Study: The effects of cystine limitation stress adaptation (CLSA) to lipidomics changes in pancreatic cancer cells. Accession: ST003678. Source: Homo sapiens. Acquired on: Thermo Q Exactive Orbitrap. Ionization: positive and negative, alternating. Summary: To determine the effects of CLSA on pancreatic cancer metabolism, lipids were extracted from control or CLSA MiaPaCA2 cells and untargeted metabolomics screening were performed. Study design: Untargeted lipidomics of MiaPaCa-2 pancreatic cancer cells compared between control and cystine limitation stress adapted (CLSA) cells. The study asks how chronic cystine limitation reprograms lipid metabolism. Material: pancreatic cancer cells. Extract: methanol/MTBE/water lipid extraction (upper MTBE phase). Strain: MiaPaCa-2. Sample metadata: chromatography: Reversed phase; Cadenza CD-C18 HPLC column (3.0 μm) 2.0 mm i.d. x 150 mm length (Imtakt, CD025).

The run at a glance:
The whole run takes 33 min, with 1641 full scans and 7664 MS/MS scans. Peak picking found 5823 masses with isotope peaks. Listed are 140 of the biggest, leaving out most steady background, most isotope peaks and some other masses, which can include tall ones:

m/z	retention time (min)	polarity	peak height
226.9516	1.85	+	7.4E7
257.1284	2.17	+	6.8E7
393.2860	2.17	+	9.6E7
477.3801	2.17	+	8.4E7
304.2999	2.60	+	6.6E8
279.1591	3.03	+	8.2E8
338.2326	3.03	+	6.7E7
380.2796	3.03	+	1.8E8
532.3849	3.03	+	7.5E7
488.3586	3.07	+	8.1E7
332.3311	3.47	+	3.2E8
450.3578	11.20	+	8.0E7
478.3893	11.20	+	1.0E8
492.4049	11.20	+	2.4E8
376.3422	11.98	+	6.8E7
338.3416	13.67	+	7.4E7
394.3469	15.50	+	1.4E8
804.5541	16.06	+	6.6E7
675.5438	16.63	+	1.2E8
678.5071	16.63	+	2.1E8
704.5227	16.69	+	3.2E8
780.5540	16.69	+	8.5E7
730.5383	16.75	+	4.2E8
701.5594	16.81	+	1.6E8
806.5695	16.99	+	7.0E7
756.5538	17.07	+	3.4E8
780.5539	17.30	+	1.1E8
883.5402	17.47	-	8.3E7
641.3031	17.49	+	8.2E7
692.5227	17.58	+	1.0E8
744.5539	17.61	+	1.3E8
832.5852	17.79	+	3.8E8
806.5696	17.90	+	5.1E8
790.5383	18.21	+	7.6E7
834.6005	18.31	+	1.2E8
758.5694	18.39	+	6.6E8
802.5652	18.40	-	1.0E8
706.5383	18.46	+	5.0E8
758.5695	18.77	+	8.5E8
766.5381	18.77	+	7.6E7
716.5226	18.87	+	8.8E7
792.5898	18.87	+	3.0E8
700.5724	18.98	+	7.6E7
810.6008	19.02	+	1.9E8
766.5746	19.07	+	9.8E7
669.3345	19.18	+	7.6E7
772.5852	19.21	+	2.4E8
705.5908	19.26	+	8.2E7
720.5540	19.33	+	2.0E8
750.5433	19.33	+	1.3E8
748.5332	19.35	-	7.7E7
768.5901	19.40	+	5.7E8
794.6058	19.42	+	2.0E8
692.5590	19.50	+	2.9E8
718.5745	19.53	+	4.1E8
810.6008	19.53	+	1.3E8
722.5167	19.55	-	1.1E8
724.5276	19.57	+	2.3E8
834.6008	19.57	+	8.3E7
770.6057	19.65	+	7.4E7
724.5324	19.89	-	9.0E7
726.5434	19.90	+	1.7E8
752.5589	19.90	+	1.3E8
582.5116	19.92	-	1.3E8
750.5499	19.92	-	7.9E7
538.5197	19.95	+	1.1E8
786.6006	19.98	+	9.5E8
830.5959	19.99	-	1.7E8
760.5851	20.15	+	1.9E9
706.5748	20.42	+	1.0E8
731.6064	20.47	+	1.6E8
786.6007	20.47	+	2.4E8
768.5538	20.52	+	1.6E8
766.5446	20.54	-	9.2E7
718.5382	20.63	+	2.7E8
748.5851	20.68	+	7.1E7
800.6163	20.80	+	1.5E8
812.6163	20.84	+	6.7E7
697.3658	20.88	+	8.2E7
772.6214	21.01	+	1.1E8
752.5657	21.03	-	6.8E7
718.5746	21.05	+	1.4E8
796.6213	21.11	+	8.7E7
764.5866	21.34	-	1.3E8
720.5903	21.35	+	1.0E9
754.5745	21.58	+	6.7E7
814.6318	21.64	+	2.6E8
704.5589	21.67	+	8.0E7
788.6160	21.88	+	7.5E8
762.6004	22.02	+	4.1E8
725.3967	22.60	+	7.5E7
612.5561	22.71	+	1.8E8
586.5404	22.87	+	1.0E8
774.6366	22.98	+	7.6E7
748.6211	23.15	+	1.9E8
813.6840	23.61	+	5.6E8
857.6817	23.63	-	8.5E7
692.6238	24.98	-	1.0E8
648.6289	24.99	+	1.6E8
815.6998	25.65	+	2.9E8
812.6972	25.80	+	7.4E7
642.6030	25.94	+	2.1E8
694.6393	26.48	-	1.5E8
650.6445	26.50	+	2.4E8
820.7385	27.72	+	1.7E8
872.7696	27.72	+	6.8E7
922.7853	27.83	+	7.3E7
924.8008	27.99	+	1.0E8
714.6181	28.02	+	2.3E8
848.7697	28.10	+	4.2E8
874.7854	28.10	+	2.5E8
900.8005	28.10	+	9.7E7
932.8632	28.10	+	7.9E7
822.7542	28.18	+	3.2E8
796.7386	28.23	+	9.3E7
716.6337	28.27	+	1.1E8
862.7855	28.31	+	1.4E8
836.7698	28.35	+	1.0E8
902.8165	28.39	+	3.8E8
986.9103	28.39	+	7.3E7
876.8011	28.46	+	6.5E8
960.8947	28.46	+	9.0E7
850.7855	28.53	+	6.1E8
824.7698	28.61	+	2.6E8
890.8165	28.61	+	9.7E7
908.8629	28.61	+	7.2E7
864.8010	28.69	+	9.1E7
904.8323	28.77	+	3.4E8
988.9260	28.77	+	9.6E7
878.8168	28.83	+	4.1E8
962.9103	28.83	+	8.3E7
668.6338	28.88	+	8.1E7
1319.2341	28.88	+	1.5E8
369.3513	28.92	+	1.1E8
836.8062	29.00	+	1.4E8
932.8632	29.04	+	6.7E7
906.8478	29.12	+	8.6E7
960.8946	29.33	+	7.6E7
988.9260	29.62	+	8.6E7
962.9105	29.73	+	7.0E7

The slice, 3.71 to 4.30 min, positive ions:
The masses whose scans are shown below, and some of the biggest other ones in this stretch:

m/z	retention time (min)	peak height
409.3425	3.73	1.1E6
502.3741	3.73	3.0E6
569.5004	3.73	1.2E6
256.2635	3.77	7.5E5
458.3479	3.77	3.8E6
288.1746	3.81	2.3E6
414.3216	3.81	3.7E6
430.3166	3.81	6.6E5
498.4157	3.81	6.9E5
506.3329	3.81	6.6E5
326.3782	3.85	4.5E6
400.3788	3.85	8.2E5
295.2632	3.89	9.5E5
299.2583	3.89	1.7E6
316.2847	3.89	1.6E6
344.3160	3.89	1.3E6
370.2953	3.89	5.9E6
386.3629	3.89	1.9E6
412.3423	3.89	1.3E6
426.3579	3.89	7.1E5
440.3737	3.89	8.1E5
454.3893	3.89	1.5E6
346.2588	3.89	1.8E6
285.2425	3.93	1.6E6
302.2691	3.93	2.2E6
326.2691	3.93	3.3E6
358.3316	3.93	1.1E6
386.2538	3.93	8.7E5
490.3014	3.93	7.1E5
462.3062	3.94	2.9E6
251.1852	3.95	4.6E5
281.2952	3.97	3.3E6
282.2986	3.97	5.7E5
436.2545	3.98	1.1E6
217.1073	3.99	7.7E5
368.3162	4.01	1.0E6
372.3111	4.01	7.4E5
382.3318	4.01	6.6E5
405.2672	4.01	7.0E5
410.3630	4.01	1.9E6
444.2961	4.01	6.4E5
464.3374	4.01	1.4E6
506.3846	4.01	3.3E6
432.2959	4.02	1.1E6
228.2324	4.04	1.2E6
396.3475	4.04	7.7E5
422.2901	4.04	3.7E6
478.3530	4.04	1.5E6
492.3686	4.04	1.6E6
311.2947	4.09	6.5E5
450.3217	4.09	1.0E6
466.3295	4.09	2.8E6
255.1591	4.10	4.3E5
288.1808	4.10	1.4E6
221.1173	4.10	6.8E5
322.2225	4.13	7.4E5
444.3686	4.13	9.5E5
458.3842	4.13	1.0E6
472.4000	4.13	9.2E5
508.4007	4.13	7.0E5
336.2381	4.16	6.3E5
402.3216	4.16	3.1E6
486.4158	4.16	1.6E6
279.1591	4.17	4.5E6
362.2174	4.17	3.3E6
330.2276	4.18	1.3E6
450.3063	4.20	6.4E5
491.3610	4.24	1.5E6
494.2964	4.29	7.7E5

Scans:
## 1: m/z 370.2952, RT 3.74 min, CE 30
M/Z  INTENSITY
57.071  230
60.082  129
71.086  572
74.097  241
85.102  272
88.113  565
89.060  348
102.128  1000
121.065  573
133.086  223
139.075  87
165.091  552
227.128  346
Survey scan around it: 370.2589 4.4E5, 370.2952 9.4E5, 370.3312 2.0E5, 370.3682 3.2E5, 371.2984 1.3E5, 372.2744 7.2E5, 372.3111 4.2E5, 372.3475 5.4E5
The ion is C21H40NO4+.
Peaks: 57.071 C4H9+ | 71.086 C5H11+ | 85.102 C6H13+ | 121.065 C8H9O+ | 139.075 C8H11O2+ | 165.091 C10H13O2+ | 227.128 C12H19O4+

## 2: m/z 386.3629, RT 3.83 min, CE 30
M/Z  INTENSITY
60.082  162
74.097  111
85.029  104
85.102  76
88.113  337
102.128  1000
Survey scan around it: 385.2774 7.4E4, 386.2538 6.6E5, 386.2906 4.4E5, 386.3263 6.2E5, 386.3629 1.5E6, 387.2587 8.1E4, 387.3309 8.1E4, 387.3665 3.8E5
The ion is C23H48NO3+.
Peaks: 85.029 C4H5O2+ | 85.102 C6H13+

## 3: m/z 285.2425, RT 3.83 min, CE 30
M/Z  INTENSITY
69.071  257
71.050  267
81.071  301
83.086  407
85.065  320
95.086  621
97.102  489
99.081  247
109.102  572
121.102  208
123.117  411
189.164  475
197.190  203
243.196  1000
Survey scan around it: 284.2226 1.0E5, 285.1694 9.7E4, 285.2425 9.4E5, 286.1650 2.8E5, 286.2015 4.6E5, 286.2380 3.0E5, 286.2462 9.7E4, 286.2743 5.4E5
Likely formula C17H32O3 ([M+H]+, ion C17H33O3+).
Peaks: 69.071 C5H9+ | 71.050 C4H7O+ | 81.071 C6H9+ | 83.086 C6H11+ | 85.065 C5H9O+ | 95.086 C7H11+ | 97.102 C7H13+ | 99.081 C6H11O+ | 109.102 C8H13+ | 121.102 C9H13+ | 123.117 C9H15+ | 189.164 C14H21+ | 197.190 C13H25O+ (C4H8O2 lost) | 243.196 C14H27O3+ (C3H6 lost)

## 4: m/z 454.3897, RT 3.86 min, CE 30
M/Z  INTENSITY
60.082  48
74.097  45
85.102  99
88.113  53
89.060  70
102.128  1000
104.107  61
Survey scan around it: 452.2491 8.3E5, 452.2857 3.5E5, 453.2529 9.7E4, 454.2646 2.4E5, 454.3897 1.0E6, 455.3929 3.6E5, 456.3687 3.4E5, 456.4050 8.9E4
Formula only (level 4): ion C27H52NO4+; adduct uncertain.
Peaks: 60.082 C3H10N+ | 74.097 C4H12N+ | 85.102 C6H13+ | 88.113 C5H14N+ | 102.128 C6H16N+ | 104.107 C5H14NO+

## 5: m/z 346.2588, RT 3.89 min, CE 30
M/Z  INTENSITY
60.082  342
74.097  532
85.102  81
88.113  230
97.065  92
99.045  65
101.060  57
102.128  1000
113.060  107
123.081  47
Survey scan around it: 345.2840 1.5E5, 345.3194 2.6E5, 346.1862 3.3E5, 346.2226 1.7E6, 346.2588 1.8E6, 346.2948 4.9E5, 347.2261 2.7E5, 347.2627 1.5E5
Best ion formula, uncertain: C18H36NO5+. The spectrum may be mixed.
Peaks: 60.082 C3H10N+ | 74.097 C4H12N+ | 85.102 C6H13+ | 88.113 C5H14N+ | 97.065 C6H9O+ | 99.045 C5H7O2+ | 101.060 C5H9O2+ | 102.128 C6H16N+ | 113.060 C6H9O2+ | 123.081 C8H11O+

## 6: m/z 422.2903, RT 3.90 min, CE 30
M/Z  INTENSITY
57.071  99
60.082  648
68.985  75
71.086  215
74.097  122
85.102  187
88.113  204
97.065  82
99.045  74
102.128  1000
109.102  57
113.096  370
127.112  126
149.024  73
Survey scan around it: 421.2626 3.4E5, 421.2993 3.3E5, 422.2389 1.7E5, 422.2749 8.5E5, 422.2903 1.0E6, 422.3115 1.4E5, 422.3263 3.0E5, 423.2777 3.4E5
Tentative formulas, best first: C24H40NO5+, score 0.90. If C24H40NO5+: peaks explained: 149.024 C8H5O3+, 127.112 C8H15O+, 113.096 C7H13O+, 109.102 C8H13+, 99.045 C5H7O2+, 97.065 C6H9O+, 85.102 C6H13+, 71.086 C5H11+, 57.071 C4H9+. The spectrum may be mixed.

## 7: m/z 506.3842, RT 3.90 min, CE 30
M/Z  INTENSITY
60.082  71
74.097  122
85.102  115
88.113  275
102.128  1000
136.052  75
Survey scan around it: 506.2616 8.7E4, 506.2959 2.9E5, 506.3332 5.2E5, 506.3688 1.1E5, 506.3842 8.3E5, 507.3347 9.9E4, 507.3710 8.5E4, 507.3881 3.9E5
Best ion formula, uncertain: C30H52NO5+. The spectrum may be mixed.
Peaks: 60.082 C3H10N+ | 74.097 C4H12N+ | 85.102 C6H13+ | 88.113 C5H14N+ | 102.128 C6H16N+

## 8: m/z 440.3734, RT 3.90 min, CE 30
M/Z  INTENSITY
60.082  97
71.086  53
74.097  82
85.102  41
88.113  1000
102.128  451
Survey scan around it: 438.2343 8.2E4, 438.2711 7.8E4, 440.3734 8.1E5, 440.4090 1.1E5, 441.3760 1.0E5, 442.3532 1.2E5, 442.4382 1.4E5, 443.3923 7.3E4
Formula only (level 4): ion C26H50NO4+; adduct uncertain.
Peaks: 60.082 C3H10N+ | 71.086 C5H11+ | 74.097 C4H12N+ | 85.102 C6H13+ | 88.113 C5H14N+ | 102.128 C6H16N+

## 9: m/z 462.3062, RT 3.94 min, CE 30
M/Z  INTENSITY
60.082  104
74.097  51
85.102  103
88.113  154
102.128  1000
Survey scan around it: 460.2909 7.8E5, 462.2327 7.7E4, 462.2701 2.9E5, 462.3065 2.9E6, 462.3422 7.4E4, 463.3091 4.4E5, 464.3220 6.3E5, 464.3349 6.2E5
Tentative formulas, best first: C23H44NO8+, score 0.85. Low-mass fragments fit 102.128 C6H16N+, 88.113 C5H14N+, 85.102 C6H13+, 74.097 C4H12N+.

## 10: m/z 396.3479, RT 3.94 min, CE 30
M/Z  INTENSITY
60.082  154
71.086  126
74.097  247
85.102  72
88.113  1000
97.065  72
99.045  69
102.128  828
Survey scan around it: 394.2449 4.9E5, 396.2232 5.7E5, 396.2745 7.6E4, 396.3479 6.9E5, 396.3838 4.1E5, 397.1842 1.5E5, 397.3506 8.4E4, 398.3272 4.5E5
The ion is C24H46NO3+.
Peaks: 60.082 C3H10N+ | 71.086 C5H11+ | 74.097 C4H12N+ | 85.102 C6H13+ | 88.113 C5H14N+ | 97.065 C6H9O+ | 99.045 C5H7O2+ | 102.128 C6H16N+

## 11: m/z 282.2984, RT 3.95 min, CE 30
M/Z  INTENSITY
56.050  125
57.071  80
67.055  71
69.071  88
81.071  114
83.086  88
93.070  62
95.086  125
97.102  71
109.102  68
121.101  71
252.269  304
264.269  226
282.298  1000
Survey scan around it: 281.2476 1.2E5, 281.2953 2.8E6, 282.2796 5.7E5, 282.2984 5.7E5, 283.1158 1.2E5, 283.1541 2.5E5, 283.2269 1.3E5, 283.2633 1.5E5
Low-mass fragments fit 81.071 C6H9+, 69.071 C5H9+, 67.055 C5H7+. The spectrum may be mixed.

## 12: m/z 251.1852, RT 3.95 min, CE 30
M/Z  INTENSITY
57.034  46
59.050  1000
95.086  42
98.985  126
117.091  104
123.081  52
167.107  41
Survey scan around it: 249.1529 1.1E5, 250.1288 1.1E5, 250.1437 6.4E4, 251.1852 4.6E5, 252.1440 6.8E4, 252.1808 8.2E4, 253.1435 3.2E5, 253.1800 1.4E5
Tentatively Tetrapropylene glycol, CC(O)COC(C)COC(C)COC(C)CO or a related isomer (C12H26O5, [M+H]+).
Peaks: 57.034 C3H5O+ | 59.050 C3H7O+ | 95.086 C7H11+ | 117.091 C6H13O2+ | 123.081 C8H11O+ | 167.107 C10H15O2+
Chance of each structure for C12H26O5 [M+H]+: Tetrapropylene glycol, CC(O)COC(C)COC(C)COC(C)CO: 32% | CC(O)COCC(C)OC(C)COCC(C)O: 7% | 1-[2-[2-(2-hydroxypropoxy)propoxy]propoxy]propan-2-ol, CC(O)COCC(C)OCC(C)OCC(C)O: 6% | 3-[3-[3-(3-hydroxypropoxy)propoxy]propoxy]propan-1-ol, OCCCOCCCOCCCOCCCO: 4% | something else: 51%

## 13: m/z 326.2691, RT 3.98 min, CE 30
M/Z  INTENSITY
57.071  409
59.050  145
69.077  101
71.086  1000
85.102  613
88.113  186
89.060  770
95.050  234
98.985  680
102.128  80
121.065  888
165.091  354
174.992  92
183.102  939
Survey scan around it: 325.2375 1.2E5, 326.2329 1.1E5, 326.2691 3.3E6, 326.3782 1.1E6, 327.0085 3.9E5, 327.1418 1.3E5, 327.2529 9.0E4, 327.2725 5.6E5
The ion is C19H36NO3+.
Peaks: 57.071 C4H9+ | 59.050 C3H7O+ | 71.086 C5H11+ | 85.102 C6H13+ | 95.050 C6H7O+ | 121.065 C8H9O+ | 165.091 C10H13O2+ | 183.102 C10H15O3+

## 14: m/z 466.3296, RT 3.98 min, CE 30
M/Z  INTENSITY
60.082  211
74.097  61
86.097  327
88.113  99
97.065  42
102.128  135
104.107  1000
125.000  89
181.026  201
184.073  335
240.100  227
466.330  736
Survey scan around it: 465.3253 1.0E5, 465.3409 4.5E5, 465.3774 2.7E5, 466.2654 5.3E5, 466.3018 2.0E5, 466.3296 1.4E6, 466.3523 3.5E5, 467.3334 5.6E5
Likely formula C23H48NO6P ([M+H]+, ion C23H49NO6P+). Likely class: Glycerophospholipids.
Peaks: 60.082 C3H10N+ | 74.097 C4H12N+ | 86.097 C5H12N+ | 88.113 C5H14N+ | 97.065 C6H9O+ | 102.128 C6H16N+ | 104.107 C5H14NO+ | 125.000 C2H6O4P+ | 181.026 C5H10O5P+ | 184.073 C5H15NO4P+ | 240.100 C8H19NO5P+ | 466.330 precursor

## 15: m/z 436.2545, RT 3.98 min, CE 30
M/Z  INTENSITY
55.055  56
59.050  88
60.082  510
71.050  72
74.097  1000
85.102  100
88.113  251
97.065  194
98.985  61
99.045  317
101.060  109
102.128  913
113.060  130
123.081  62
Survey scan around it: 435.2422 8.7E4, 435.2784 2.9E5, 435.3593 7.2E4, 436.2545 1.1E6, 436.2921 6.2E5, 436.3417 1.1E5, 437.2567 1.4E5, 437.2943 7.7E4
Best ion formula, uncertain: C20H38NO9+. This spectrum alone may not be enough to confirm it.
Peaks: 55.055 C4H7+ | 59.050 C3H7O+ | 71.050 C4H7O+ | 85.102 C6H13+ | 97.065 C6H9O+ | 99.045 C5H7O2+ | 101.060 C5H9O2+ | 113.060 C6H9O2+ | 123.081 C8H11O+

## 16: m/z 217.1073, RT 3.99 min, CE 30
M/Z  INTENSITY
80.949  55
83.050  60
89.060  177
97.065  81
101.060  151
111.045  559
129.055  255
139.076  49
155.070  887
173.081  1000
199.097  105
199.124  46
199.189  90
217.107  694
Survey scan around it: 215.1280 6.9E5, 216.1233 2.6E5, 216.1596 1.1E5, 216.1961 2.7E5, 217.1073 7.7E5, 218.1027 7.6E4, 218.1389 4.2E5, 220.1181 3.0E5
Tentatively Lactone G (AA-DEG), O=C1CCCCC(=O)OCCOCCO1 or a related isomer (C10H16O5, [M+H]+).
Peaks: 83.050 C5H7O+ | 89.060 C4H9O2+ | 97.065 C6H9O+ | 101.060 C5H9O2+ | 111.045 C6H7O2+ | 129.055 C6H9O3+ (C4H8O2 lost) | 139.076 C8H11O2+ (C2H6O3 lost) | 155.070 C8H11O3+ (C2H6O2 lost) | 173.081 C8H13O4+ (C2H4O lost) | 199.097 C10H15O4+ (H2O lost) | 217.107 precursor
Chance of each structure for C10H16O5 [M+H]+: Lactone G (AA-DEG), O=C1CCCCC(=O)OCCOCCO1: 30% | something else: 70%

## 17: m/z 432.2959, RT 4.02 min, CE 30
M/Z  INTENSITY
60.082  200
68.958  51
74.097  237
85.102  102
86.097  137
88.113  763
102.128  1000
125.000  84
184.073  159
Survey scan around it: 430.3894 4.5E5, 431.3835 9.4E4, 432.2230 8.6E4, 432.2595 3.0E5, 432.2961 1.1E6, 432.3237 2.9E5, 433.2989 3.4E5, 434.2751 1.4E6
Best ion formula, uncertain: C22H42NO7+.
Peaks: 85.102 C6H13+

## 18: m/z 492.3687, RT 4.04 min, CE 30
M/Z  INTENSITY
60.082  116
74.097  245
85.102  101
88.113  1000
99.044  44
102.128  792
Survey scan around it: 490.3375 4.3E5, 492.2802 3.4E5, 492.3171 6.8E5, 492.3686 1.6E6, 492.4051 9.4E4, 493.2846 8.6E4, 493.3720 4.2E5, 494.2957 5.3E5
The ion is best explained as C29H50NO5+.
Peaks: 60.082 C3H10N+ | 74.097 C4H12N+ | 85.102 C6H13+ | 88.113 C5H14N+ | 99.044 C5H7O2+ | 102.128 C6H16N+

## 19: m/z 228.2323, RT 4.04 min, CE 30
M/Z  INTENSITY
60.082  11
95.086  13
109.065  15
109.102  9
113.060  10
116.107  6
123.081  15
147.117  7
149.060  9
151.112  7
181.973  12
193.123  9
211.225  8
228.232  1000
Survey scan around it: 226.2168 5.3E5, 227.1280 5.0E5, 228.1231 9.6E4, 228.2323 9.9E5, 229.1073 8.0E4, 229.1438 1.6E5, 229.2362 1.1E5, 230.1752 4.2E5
Best ion formula, uncertain: C14H30NO+.

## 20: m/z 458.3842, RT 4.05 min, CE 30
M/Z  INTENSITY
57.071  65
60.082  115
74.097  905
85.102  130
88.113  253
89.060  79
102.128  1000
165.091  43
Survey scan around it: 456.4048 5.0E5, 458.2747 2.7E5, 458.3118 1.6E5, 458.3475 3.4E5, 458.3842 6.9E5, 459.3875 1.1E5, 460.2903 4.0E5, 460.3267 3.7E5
Best ion formula, uncertain: C26H52NO5+. The spectrum may be mixed.
Peaks: 57.071 C4H9+ | 60.082 C3H10N+ | 74.097 C4H12N+ | 85.102 C6H13+ | 88.113 C5H14N+ | 102.128 C6H16N+ | 165.091 C10H13O2+

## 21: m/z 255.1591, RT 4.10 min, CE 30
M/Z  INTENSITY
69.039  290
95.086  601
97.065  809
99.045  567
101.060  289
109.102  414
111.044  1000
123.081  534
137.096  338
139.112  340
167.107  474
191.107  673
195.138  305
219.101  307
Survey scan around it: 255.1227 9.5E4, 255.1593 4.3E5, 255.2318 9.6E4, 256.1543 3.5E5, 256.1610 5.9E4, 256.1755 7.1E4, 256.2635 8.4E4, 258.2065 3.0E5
Likely formula C14H22O4 ([M+H]+, ion C14H23O4+).
Peaks: 95.086 C7H11+ | 97.065 C6H9O+ | 99.045 C5H7O2+ | 101.060 C5H9O2+ | 109.102 C8H13+ | 111.044 C6H7O2+ | 123.081 C8H11O+ | 137.096 C9H13O+ | 139.112 C9H15O+ | 167.107 C10H15O2+ (C4H8O2 lost) | 191.107 C12H15O2+ | 195.138 C12H19O2+ (C2H4O2 lost)

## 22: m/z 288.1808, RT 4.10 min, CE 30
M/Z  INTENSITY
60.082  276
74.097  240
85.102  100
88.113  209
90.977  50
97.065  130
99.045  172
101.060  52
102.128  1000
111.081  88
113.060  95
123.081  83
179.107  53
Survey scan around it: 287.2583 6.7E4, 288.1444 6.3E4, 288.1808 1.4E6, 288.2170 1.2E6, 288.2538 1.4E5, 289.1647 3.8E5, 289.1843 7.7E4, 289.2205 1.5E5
Best ion formula, uncertain: C14H26NO5+. The spectrum may be mixed.
Peaks: 85.102 C6H13+ | 97.065 C6H9O+ | 99.045 C5H7O2+ | 101.060 C5H9O2+ | 111.081 C7H11O+ | 113.060 C6H9O2+ | 123.081 C8H11O+ | 179.107 C11H15O2+

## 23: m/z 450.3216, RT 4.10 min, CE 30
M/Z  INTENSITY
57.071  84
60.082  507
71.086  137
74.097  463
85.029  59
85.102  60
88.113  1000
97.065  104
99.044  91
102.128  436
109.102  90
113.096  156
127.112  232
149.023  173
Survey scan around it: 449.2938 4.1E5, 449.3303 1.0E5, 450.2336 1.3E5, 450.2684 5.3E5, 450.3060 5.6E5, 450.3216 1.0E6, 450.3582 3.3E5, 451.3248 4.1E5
Best ion formula, uncertain: C26H44NO5+. The spectrum may be mixed.
Peaks: 57.071 C4H9+ | 60.082 C3H10N+ | 71.086 C5H11+ | 74.097 C4H12N+ | 85.029 C4H5O2+ | 85.102 C6H13+ | 88.113 C5H14N+ | 97.065 C6H9O+ | 99.044 C5H7O2+ | 102.128 C6H16N+ | 109.102 C8H13+ | 113.096 C7H13O+ | 127.112 C8H15O+ | 149.023 C8H5O3+

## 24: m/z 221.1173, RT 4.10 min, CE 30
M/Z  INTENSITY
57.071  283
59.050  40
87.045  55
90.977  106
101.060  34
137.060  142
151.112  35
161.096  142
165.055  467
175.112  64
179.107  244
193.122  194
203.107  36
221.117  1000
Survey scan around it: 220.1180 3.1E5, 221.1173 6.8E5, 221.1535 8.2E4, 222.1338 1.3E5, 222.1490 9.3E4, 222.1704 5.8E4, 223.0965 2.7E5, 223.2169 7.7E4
Likely formula C13H16O3 ([M+H]+, ion C13H17O3+).
Peaks: 57.071 C4H9+ | 59.050 C3H7O+ | 87.045 C4H7O2+ | 101.060 C5H9O2+ | 137.060 C8H9O2+ (C5H8O lost) | 151.112 C10H15O+ (C3H2O2 lost) | 161.096 C11H13O+ (C2H4O2 lost) | 165.055 C9H9O3+ (C4H8 lost) | 175.112 C12H15O+ (CH2O2 lost) | 179.107 C11H15O2+ (C2H2O lost) | 193.122 C12H17O2+ (CO lost) | 203.107 C13H15O2+ (H2O lost) | 221.117 precursor

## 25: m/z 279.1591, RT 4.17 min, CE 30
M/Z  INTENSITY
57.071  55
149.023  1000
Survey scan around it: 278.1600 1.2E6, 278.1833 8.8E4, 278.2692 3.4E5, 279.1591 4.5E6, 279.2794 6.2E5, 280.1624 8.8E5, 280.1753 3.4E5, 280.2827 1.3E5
Likely formula C16H22O4 ([M+H]+, ion C16H23O4+). Likely class: Benzene and substituted derivatives.
Peaks: 57.071 C4H9+ | 149.023 C8H5O3+

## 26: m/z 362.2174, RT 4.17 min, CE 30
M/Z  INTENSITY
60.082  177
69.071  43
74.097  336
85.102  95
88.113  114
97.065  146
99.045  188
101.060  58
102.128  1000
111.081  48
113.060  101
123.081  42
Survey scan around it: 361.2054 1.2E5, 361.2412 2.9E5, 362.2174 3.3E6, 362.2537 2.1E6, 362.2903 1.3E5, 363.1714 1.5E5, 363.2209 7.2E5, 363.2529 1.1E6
Best ion formula, uncertain: C17H32NO7+.
Peaks: 69.071 C5H9+ | 85.102 C6H13+ | 97.065 C6H9O+ | 99.045 C5H7O2+ | 101.060 C5H9O2+ | 111.081 C7H11O+ | 113.060 C6H9O2+ | 123.081 C8H11O+

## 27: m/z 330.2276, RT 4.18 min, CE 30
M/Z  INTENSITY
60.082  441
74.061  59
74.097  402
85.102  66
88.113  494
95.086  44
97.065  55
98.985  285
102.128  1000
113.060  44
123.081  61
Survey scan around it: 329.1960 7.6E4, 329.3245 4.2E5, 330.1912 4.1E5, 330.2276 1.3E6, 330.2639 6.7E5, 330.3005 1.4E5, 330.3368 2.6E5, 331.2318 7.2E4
Best ion formula, uncertain: C17H32NO5+. Another ion of the same compound would help confirm this. The spectrum may be mixed.
Peaks: 60.082 C3H10N+ | 74.061 C3H8NO+ | 74.097 C4H12N+ | 85.102 C6H13+ | 88.113 C5H14N+ | 95.086 C7H11+ | 97.065 C6H9O+ | 102.128 C6H16N+ | 113.060 C6H9O2+ | 123.081 C8H11O+

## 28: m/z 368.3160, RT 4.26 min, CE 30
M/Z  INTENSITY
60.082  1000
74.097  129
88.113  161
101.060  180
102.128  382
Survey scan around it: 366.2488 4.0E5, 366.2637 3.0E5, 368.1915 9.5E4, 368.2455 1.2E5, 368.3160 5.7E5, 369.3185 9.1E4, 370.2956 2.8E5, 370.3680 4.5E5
Best ion formula, uncertain: C22H42NO3+.
Peaks: 60.082 C3H10N+ | 74.097 C4H12N+ | 88.113 C5H14N+ | 101.060 C5H9O2+ | 102.128 C6H16N+

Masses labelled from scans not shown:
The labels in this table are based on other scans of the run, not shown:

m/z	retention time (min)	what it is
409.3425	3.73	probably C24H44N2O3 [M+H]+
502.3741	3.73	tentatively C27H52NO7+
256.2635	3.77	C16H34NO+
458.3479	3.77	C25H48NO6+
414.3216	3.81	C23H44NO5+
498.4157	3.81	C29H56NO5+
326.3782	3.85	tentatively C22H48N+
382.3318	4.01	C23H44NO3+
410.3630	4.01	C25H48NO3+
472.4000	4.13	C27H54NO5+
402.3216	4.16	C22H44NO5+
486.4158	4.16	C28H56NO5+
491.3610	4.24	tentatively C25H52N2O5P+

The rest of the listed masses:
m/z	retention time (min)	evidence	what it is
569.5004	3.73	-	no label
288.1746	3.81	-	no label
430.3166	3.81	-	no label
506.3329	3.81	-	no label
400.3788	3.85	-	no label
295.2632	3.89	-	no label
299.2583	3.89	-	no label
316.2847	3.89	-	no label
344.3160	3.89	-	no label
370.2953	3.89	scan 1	C21H40NO4+
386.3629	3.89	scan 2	C23H48NO3+
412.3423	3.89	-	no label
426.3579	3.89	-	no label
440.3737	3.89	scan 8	C26H50NO4+
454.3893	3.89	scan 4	C27H52NO4+
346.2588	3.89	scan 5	tentatively C18H36NO5+ (the spectrum may be mixed)
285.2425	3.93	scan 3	probably C17H32O3 [M+H]+
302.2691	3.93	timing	probably [M+NH4]+ of the molecule that gives 285.2425 (C17H32O3)
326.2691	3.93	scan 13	C19H36NO3+
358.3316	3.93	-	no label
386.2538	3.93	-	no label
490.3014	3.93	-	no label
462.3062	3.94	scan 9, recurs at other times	no label (perhaps background, or a peak's tail)
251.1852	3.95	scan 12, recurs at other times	tentatively Tetrapropylene glycol or an isomer, C12H26O5 [M+H]+, usually a lab contaminant (perhaps background, or a peak's tail)
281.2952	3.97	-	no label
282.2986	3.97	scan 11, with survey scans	probably an isotope peak of 281.2952
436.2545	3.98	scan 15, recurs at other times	tentatively C20H38NO9+ (perhaps background, or a peak's tail)
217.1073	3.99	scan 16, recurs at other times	tentatively Lactone G (AA-DEG) or an isomer, C10H16O5 [M+H]+, usually a lab contaminant (perhaps background, or a peak's tail)
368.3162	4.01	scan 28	tentatively C22H42NO3+
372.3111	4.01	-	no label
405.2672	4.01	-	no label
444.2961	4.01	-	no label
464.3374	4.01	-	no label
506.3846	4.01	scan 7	tentatively C30H52NO5+ (the spectrum may be mixed)
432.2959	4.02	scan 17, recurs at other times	tentatively C22H42NO7+ (perhaps background, or a peak's tail)
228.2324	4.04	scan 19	tentatively C14H30NO+
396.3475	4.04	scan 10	C24H46NO3+
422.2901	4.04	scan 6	no label
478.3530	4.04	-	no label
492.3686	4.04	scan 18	C29H50NO5+
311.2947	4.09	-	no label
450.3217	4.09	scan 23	tentatively C26H44NO5+ (the spectrum may be mixed)
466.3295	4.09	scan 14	probably C23H48NO6P [M+H]+
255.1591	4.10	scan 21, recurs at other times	probably C14H22O4 [M+H]+ (perhaps background, or a peak's tail)
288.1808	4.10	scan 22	tentatively C14H26NO5+ (the spectrum may be mixed)
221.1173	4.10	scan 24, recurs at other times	probably C13H16O3 [M+H]+ (perhaps background, or a peak's tail)
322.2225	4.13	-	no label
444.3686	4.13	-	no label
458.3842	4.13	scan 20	tentatively C26H52NO5+ (the spectrum may be mixed)
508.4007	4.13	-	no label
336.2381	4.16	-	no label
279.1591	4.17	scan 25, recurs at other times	probably C16H22O4 [M+H]+ (perhaps background, or a peak's tail)
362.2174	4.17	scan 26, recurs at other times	tentatively C17H32NO7+ (perhaps background, or a peak's tail)
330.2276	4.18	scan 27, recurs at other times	tentatively C17H32NO5+ (the spectrum may be mixed) (perhaps background, or a peak's tail)
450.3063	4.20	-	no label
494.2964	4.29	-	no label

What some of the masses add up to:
- At 3.93 min, 2 masses probably come from one molecule, C17H32O3: 285.2425 [M+H]+ and 302.2691 [M+NH4]+.